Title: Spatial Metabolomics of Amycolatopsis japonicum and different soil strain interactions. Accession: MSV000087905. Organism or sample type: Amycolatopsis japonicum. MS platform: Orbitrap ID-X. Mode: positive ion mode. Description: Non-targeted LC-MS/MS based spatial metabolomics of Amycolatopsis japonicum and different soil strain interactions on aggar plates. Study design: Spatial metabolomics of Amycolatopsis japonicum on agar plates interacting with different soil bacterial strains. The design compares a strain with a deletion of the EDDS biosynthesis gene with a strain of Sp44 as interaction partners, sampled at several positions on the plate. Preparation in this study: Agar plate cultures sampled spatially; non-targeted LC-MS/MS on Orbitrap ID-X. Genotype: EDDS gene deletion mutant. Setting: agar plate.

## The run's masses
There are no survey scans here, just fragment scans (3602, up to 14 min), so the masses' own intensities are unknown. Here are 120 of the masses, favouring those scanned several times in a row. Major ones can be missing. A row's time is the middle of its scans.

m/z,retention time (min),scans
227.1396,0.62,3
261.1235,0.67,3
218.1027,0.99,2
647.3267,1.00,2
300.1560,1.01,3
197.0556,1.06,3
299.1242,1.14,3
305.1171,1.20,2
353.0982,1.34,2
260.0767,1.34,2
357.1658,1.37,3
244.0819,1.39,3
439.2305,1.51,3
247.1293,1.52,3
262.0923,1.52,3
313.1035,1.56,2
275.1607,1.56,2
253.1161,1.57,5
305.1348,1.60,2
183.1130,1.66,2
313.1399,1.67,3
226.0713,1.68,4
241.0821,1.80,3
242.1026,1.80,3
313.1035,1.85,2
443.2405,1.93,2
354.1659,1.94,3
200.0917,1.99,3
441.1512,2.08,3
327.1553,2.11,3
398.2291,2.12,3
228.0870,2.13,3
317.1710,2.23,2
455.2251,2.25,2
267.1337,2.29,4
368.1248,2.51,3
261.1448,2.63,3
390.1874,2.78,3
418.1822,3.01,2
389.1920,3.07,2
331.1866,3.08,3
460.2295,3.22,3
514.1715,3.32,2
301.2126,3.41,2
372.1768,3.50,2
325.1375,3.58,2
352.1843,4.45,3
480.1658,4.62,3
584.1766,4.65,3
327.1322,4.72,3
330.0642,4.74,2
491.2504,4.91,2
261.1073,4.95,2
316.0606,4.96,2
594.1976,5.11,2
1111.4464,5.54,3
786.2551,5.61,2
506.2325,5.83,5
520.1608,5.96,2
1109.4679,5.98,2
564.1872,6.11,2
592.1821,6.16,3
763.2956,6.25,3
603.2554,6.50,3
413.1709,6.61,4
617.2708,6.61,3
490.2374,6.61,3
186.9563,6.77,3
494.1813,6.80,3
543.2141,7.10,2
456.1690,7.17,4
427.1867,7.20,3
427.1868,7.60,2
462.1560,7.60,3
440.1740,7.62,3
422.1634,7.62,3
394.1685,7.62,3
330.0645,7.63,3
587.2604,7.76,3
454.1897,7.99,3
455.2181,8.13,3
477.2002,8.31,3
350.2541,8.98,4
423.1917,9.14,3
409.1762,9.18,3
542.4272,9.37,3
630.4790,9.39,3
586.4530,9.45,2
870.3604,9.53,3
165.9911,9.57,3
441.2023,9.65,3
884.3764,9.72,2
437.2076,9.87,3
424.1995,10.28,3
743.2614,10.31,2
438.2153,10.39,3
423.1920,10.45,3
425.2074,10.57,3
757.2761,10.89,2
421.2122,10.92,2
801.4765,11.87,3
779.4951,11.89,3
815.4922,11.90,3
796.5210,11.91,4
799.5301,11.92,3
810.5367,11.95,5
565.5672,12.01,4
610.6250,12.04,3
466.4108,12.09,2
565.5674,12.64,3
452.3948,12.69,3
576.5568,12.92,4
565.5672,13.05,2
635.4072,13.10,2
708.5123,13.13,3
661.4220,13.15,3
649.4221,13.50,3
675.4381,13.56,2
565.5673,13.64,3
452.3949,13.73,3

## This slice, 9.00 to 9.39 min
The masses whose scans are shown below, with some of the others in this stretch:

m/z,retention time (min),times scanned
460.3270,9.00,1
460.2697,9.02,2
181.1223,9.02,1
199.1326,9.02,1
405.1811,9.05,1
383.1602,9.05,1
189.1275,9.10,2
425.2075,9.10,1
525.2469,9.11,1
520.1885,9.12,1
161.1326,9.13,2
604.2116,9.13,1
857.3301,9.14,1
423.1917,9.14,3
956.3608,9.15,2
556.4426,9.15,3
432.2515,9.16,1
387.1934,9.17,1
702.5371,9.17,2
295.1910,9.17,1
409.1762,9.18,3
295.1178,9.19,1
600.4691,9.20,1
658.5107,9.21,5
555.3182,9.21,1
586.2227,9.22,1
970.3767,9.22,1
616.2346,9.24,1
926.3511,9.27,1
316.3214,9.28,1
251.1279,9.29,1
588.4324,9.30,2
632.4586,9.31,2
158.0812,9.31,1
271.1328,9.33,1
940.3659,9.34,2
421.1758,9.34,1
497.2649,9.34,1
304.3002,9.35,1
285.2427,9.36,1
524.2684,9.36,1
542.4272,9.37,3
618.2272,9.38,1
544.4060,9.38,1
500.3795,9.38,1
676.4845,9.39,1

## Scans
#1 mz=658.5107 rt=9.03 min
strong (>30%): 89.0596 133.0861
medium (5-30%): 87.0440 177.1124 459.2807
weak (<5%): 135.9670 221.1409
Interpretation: Likely formula C33H68O11 ([M+NH4]+, ion C33H72NO11+). Estimated probability 0.78.
Ranked candidates for C33H68O11 [M+NH4]+:
0.23 C13-Alcohol-10-ethoxylate, CCCCCCCCCCCCCOCCOCCOCCOCCOCCOCCOCCOCCOCCOCCO
0.20 CCCCCCCCCCCC(C)OCCOCCOCCOCCOCCOCCOCCOCCOCCOCCO
0.05 CC(C)CCCCCCCCCCOCCOCCOCCOCCOCCOCCOCCOCCOCCOCCO
0.52 not listed
Assigned peaks:
m/z 87.0440 C4H7O2+
m/z 89.0596 C4H9O2+
m/z 133.0861 C6H13O3+
m/z 177.1124 C8H17O4+
m/z 459.2807 C20H43O11+ (loss of C13H29N)

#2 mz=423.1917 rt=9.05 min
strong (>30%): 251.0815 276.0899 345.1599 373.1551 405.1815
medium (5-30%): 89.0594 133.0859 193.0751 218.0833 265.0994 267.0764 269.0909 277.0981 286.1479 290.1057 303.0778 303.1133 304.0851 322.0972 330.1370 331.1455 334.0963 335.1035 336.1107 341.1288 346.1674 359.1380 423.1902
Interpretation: Likely formula C24H26N2O5 ([M+H]+, ion C24H27N2O5+). Estimated probability 0.88.
Assigned peaks:
m/z 193.0751 C13H9N2+
m/z 251.0815 C15H11N2O2+ (loss of C9H16O3)
m/z 267.0764 C15H11N2O3+ (loss of C9H16O2)
m/z 276.0899 C17H12N2O2+•
m/z 303.1133 C19H15N2O2+ (loss of C5H12O3)
m/z 304.0851 C18H12N2O3+•
m/z 335.1035 C19H15N2O4+ (loss of C5H12O)
m/z 336.1107 C19H16N2O4+•
m/z 341.1288 C22H17N2O2+
m/z 345.1599 C22H21N2O2+ (loss of C2H6O3)
m/z 346.1674 C22H22N2O2+•
m/z 359.1380 C22H19N2O3+
m/z 373.1551 C23H21N2O3+
m/z 405.1815 C24H25N2O4+ (loss of H2O)
m/z 423.1902 C24H27N2O5+ (precursor)

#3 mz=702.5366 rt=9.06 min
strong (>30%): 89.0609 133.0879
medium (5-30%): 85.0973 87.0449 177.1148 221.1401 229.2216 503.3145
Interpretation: Ion formula probably C35H76NO12+.

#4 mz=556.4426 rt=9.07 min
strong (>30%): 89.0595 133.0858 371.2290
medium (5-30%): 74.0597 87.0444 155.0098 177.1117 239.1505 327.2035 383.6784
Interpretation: [M+NH4]+ of C28H58O9; probably Octaethylene glycol monododecyl ether, CCCCCCCCCCCCOCCOCCOCCOCCOCCOCCOCCOCCO or a near isomer. Estimated probability 0.70.
Assigned peaks:
m/z 87.0444 C4H7O2+
m/z 89.0595 C4H9O2+
m/z 133.0858 C6H13O3+
m/z 177.1117 C8H17O4+

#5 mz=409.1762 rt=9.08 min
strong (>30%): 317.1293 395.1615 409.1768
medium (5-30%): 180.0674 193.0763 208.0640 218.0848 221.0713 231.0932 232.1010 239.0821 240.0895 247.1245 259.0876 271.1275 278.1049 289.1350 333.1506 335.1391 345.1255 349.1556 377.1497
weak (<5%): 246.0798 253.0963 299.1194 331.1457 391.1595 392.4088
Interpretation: Ion formula probably C23H25N2O5+.

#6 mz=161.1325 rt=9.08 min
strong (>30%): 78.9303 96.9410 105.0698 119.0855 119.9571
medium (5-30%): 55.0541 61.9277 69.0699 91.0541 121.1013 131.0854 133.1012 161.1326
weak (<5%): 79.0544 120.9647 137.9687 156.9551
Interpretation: Ion formula probably C12H17+. Much of the strong signal is not assigned to this ion.

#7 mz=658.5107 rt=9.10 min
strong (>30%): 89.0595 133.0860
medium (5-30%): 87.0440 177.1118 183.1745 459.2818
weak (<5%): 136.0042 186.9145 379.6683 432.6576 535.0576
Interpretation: Likely formula C33H68O11 ([M+NH4]+, ion C33H72NO11+). Estimated probability 0.78.
Ranked candidates for C33H68O11 [M+NH4]+:
0.23 C13-Alcohol-10-ethoxylate, CCCCCCCCCCCCCOCCOCCOCCOCCOCCOCCOCCOCCOCCOCCO
0.20 CCCCCCCCCCCC(C)OCCOCCOCCOCCOCCOCCOCCOCCOCCOCCO
0.05 CC(C)CCCCCCCCCCOCCOCCOCCOCCOCCOCCOCCOCCOCCOCCO
0.52 not listed
Assigned peaks:
m/z 87.0440 C4H7O2+
m/z 89.0595 C4H9O2+
m/z 133.0860 C6H13O3+
m/z 177.1118 C8H17O4+
m/z 183.1745 C12H23O+

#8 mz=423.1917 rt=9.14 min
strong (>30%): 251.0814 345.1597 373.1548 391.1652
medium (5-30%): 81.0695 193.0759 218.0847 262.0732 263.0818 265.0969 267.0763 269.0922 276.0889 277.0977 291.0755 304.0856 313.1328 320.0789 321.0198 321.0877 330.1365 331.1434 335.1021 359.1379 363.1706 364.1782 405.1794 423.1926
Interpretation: Likely formula C24H26N2O5 ([M+H]+, ion C24H27N2O5+). Estimated probability 0.92. Class: Diazanaphthalenes.
Assigned peaks:
m/z 81.0695 C6H9+
m/z 193.0759 C13H9N2+
m/z 251.0814 C15H11N2O2+ (loss of C9H16O3)
m/z 263.0818 C16H11N2O2+ (loss of C8H16O3)
m/z 265.0969 C16H13N2O2+ (loss of C8H14O3)
m/z 267.0763 C15H11N2O3+ (loss of C9H16O2)
m/z 269.0922 C15H13N2O3+ (loss of C9H14O2)
m/z 276.0889 C17H12N2O2+•
m/z 277.0977 C17H13N2O2+ (loss of C7H14O3)
m/z 291.0755 C17H11N2O3+ (loss of C7H16O2)
m/z 313.1328 C21H17N2O+
m/z 321.0877 C18H13N2O4+ (loss of C6H14O)
m/z 331.1434 C21H19N2O2+ (loss of C3H8O3)
m/z 335.1021 C19H15N2O4+ (loss of C5H12O)
m/z 345.1597 C22H21N2O2+ (loss of C2H6O3)
m/z 359.1379 C22H19N2O3+
m/z 363.1706 C22H23N2O3+ (loss of C2H4O2)
m/z 373.1548 C23H21N2O3+
m/z 391.1652 C23H23N2O4+ (loss of CH4O)
m/z 405.1794 C24H25N2O4+ (loss of H2O)
m/z 423.1926 C24H27N2O5+ (precursor)

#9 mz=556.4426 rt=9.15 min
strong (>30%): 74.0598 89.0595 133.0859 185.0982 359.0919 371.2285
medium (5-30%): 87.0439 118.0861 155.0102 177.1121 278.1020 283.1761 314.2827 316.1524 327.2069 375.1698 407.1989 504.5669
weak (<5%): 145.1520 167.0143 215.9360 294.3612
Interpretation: Composition C28H62NO9+; not identified further. Estimated probability 0.96.
Assigned peaks:
m/z 87.0439 C4H7O2+
m/z 89.0595 C4H9O2+
m/z 133.0859 C6H13O3+
m/z 177.1121 C8H17O4+
m/z 371.2285 C16H35O9+ (loss of C12H27N)

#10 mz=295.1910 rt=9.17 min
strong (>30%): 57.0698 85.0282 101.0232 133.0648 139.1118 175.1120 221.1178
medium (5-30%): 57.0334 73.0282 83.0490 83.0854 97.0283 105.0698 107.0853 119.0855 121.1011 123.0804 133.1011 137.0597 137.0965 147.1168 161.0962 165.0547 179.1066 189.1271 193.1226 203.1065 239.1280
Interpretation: Composition C17H27O4+; not identified further. Estimated probability 0.99.
Assigned peaks:
m/z 57.0334 C3H5O+
m/z 57.0698 C4H9+
m/z 73.0282 C3H5O2+
m/z 83.0490 C5H7O+
m/z 83.0854 C6H11+
m/z 85.0282 C4H5O2+
m/z 97.0283 C5H5O2+ (loss of C12H22O2)
m/z 101.0232 C4H5O3+ (loss of C13H22O)
m/z 105.0698 C8H9+ (loss of C9H18O4)
m/z 107.0853 C8H11+ (loss of C9H16O4)
m/z 119.0855 C9H11+ (loss of C8H16O4)
m/z 121.1011 C9H13+ (loss of C8H14O4)
m/z 123.0804 C8H11O+ (loss of C9H16O3)
m/z 133.0648 C9H9O+ (loss of C8H18O3)
m/z 133.1011 C10H13+ (loss of C7H14O4)
m/z 137.0597 C8H9O2+ (loss of C9H18O2)
m/z 137.0965 C9H13O+ (loss of C8H14O3)
m/z 139.1118 C9H15O+ (loss of C8H12O3)
m/z 147.1168 C11H15+ (loss of C6H12O4)
m/z 161.0962 C11H13O+ (loss of C6H14O3)
m/z 165.0547 C9H9O3+ (loss of C8H18O)
m/z 175.1120 C12H15O+ (loss of C5H12O3)
m/z 179.1066 C11H15O2+ (loss of C6H12O2)
m/z 189.1271 C13H17O+ (loss of C4H10O3)
m/z 193.1226 C12H17O2+ (loss of C5H10O2)
m/z 221.1178 C13H17O3+ (loss of C4H10O)
m/z 239.1280 C13H19O4+ (loss of C4H8)

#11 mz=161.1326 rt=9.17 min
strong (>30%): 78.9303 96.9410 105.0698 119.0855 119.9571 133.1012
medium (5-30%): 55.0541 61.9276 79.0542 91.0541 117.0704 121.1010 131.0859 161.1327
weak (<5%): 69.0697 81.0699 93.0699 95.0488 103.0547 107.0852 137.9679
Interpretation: Ion formula probably C12H17+. Much of the strong signal is not assigned to this ion.

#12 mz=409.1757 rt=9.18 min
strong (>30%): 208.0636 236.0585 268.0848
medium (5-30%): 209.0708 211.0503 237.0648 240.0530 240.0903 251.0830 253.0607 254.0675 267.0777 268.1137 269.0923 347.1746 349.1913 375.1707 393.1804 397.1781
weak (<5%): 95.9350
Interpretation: Ion formula probably C23H25N2O5+. This scan alone may not settle the call. Estimated probability 0.84.
Assigned peaks:
m/z 208.0636 C13H8N2O+•
m/z 209.0708 C13H9N2O+
m/z 211.0503 C12H7N2O2+ (loss of C11H18O3)
m/z 236.0585 C14H8N2O2+•
m/z 253.0607 C14H9N2O3+ (loss of C9H16O2)
m/z 268.0848 C15H12N2O3+•
m/z 269.0923 C15H13N2O3+ (loss of C8H12O2)
m/z 347.1746 C22H23N2O2+ (loss of CH2O3)

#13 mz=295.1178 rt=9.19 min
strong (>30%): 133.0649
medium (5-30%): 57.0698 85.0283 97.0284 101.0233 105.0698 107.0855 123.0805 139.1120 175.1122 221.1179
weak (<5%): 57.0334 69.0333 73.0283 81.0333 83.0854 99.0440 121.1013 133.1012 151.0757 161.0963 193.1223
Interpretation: Composition C15H19O6+; not identified further. Possibly formed in the source. Estimated probability 0.99.
Assigned peaks:
m/z 57.0698 C4H9+
m/z 85.0283 C4H5O2+
m/z 97.0284 C5H5O2+ (loss of C10H14O4)
m/z 101.0233 C4H5O3+ (loss of C11H14O3)
m/z 105.0698 C8H9+ (loss of C7H10O6)
m/z 107.0855 C8H11+ (loss of C7H8O6)
m/z 123.0805 C8H11O+ (loss of C7H8O5)
m/z 133.0649 C9H9O+ (loss of C6H10O5)
m/z 133.1012 C10H13+ (loss of C5H6O6)
m/z 139.1120 C9H15O+ (loss of C6H4O5)
m/z 175.1122 C12H15O+ (loss of C3H4O5)
m/z 221.1179 C13H17O3+ (loss of C2H2O3)

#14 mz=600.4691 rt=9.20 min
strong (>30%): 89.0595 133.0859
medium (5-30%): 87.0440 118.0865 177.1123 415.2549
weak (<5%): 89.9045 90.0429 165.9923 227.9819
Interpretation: [M+NH4]+ of C30H62O10; probably Polidocanol, CCCCCCCCCCCCOCCOCCOCCOCCOCCOCCOCCOCCOCCO or a near isomer. Estimated probability 0.85.
Assigned peaks:
m/z 87.0440 C4H7O2+
m/z 89.0595 C4H9O2+
m/z 133.0859 C6H13O3+
m/z 177.1123 C8H17O4+
m/z 415.2549 C18H39O10+ (loss of C12H27N)

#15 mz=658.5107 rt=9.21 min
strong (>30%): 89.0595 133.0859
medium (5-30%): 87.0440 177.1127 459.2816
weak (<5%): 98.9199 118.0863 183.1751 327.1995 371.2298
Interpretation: Likely formula C33H68O11 ([M+NH4]+, ion C33H72NO11+). Estimated probability 0.78.
Ranked candidates for C33H68O11 [M+NH4]+:
0.23 C13-Alcohol-10-ethoxylate, CCCCCCCCCCCCCOCCOCCOCCOCCOCCOCCOCCOCCOCCOCCO
0.20 CCCCCCCCCCCC(C)OCCOCCOCCOCCOCCOCCOCCOCCOCCOCCO
0.05 CC(C)CCCCCCCCCCOCCOCCOCCOCCOCCOCCOCCOCCOCCOCCO
0.52 not listed
Assigned peaks:
m/z 87.0440 C4H7O2+
m/z 89.0595 C4H9O2+
m/z 133.0859 C6H13O3+
m/z 177.1127 C8H17O4+
m/z 183.1751 C12H23O+

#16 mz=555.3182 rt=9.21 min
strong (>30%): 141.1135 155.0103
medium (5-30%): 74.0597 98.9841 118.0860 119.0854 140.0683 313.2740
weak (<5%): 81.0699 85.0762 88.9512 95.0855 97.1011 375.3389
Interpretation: By mass alone: 141.1135 C6H13N4+, 119.0854 C9H11+, 118.0860 C5H12NO2+, 74.0597 C3H8NO+.

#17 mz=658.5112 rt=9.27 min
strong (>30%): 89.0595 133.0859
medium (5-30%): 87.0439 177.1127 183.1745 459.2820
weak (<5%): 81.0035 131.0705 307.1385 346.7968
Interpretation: Likely formula C33H68O11 ([M+NH4]+, ion C33H72NO11+). Estimated probability 0.78.
Ranked candidates for C33H68O11 [M+NH4]+:
0.23 C13-Alcohol-10-ethoxylate, CCCCCCCCCCCCCOCCOCCOCCOCCOCCOCCOCCOCCOCCOCCO
0.20 CCCCCCCCCCCC(C)OCCOCCOCCOCCOCCOCCOCCOCCOCCOCCO
0.05 CC(C)CCCCCCCCCCOCCOCCOCCOCCOCCOCCOCCOCCOCCOCCO
0.52 not listed
Assigned peaks:
m/z 87.0439 C4H7O2+
m/z 89.0595 C4H9O2+
m/z 133.0859 C6H13O3+
m/z 177.1127 C8H17O4+
m/z 183.1745 C12H23O+

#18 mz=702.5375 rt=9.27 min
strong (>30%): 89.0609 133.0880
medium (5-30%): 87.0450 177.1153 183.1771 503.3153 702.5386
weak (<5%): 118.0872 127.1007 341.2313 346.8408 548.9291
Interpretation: Ion formula probably C35H76NO12+.

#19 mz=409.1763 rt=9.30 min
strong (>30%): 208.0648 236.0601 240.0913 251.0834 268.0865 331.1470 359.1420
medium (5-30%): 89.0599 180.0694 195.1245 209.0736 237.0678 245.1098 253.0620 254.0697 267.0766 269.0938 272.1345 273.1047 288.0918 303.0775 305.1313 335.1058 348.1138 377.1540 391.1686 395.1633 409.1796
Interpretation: By mass alone: 89.0599 C4H9O2+.

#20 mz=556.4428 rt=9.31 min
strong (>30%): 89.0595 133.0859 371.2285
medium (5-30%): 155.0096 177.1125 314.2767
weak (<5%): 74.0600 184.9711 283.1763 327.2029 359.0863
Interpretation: [M+NH4]+ of C28H58O9; probably Octaethylene glycol monododecyl ether, CCCCCCCCCCCCOCCOCCOCCOCCOCCOCCOCCOCCO or a near isomer. Estimated probability 0.74. Class: Organooxygen compounds.
Assigned peaks:
m/z 89.0595 C4H9O2+
m/z 133.0859 C6H13O3+
m/z 177.1125 C8H17O4+
m/z 371.2285 C16H35O9+ (loss of C12H27N)

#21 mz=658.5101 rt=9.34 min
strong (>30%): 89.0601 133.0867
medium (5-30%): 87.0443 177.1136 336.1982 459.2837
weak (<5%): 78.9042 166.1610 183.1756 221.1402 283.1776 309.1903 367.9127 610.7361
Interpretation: Ion formula probably C33H72NO11+. The call may need more than this one scan. Estimated probability 0.67.
Ranked candidates for C33H68O11 [M+NH4]+:
0.14 C13-Alcohol-10-ethoxylate, CCCCCCCCCCCCCOCCOCCOCCOCCOCCOCCOCCOCCOCCOCCO
0.86 not listed
Assigned peaks:
m/z 87.0443 C4H7O2+
m/z 89.0601 C4H9O2+
m/z 133.0867 C6H13O3+

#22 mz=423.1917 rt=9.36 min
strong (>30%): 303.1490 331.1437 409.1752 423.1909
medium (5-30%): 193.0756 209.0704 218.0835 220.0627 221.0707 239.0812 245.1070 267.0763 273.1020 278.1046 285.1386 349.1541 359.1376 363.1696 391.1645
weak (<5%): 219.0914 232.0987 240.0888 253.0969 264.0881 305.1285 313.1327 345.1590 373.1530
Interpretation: Likely formula C24H26N2O5 ([M+H]+, ion C24H27N2O5+). Estimated probability 0.97. Class: Diazanaphthalenes.
Assigned peaks:
m/z 193.0756 C13H9N2+
m/z 209.0704 C13H9N2O+
m/z 218.0835 C15H10N2+•
m/z 221.0707 C14H9N2O+
m/z 239.0812 C14H11N2O2+ (loss of C10H16O3)
m/z 245.1070 C17H13N2+ (loss of C7H14O5)
m/z 267.0763 C15H11N2O3+ (loss of C9H16O2)
m/z 273.1020 C18H13N2O+ (loss of C6H14O4)
m/z 285.1386 C20H17N2+ (loss of C4H10O5)
m/z 303.1490 C20H19N2O+ (loss of C4H8O4)
m/z 305.1285 C19H17N2O2+ (loss of C5H10O3)
m/z 331.1437 C21H19N2O2+ (loss of C3H8O3)
m/z 345.1590 C22H21N2O2+ (loss of C2H6O3)
m/z 349.1541 C21H21N2O3+ (loss of C3H6O2)
m/z 363.1696 C22H23N2O3+ (loss of C2H4O2)
m/z 391.1645 C23H23N2O4+ (loss of CH4O)
m/z 409.1752 C23H25N2O5+ (loss of CH2)
m/z 423.1909 C24H27N2O5+ (precursor)

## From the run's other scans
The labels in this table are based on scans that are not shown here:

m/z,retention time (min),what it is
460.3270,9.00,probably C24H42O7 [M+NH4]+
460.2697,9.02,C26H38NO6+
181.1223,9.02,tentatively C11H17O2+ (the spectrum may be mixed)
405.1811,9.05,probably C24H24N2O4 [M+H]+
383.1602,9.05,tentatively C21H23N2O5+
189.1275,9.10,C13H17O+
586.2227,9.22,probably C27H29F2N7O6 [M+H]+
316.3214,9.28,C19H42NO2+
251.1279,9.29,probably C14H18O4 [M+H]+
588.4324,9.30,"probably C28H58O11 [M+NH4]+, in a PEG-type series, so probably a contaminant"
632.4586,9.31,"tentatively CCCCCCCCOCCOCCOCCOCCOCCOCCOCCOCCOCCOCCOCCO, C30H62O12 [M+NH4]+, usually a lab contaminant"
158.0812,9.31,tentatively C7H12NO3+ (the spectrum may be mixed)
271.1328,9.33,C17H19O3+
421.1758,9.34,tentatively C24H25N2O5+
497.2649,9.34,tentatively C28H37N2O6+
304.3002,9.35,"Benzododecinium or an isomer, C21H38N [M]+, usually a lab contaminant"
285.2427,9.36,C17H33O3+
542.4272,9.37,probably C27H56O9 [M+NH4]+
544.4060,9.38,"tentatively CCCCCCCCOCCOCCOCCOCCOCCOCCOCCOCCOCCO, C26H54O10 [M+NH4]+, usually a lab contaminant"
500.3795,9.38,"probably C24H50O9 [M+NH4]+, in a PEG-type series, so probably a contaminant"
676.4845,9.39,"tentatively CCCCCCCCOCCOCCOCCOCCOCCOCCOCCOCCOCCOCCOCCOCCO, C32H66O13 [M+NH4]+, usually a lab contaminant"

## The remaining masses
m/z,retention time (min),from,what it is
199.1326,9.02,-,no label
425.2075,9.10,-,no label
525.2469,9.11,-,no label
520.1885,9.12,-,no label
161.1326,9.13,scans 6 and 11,tentatively C12H17+ (the spectrum may be mixed)
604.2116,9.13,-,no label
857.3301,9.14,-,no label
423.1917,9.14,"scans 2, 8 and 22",probably C24H26N2O5 [M+H]+
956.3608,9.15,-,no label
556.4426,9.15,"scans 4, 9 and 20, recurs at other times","likely Octaethylene glycol monododecyl ether or an isomer, C28H58O9 [M+NH4]+, usually a lab contaminant (perhaps background, or a peak's tail)"
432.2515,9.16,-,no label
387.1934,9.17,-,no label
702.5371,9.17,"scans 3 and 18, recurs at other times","tentatively C35H76NO12+ (perhaps background, or a peak's tail)"
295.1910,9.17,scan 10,C17H27O4+
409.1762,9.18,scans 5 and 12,tentatively C23H25N2O5+
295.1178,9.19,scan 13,C15H19O6+
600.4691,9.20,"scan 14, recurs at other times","likely Polidocanol or an isomer, C30H62O10 [M+NH4]+, usually a lab contaminant (perhaps background, or a peak's tail)"
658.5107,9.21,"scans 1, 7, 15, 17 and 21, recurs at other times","probably C33H68O11 [M+NH4]+ (perhaps background, or a peak's tail)"
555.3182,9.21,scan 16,no label
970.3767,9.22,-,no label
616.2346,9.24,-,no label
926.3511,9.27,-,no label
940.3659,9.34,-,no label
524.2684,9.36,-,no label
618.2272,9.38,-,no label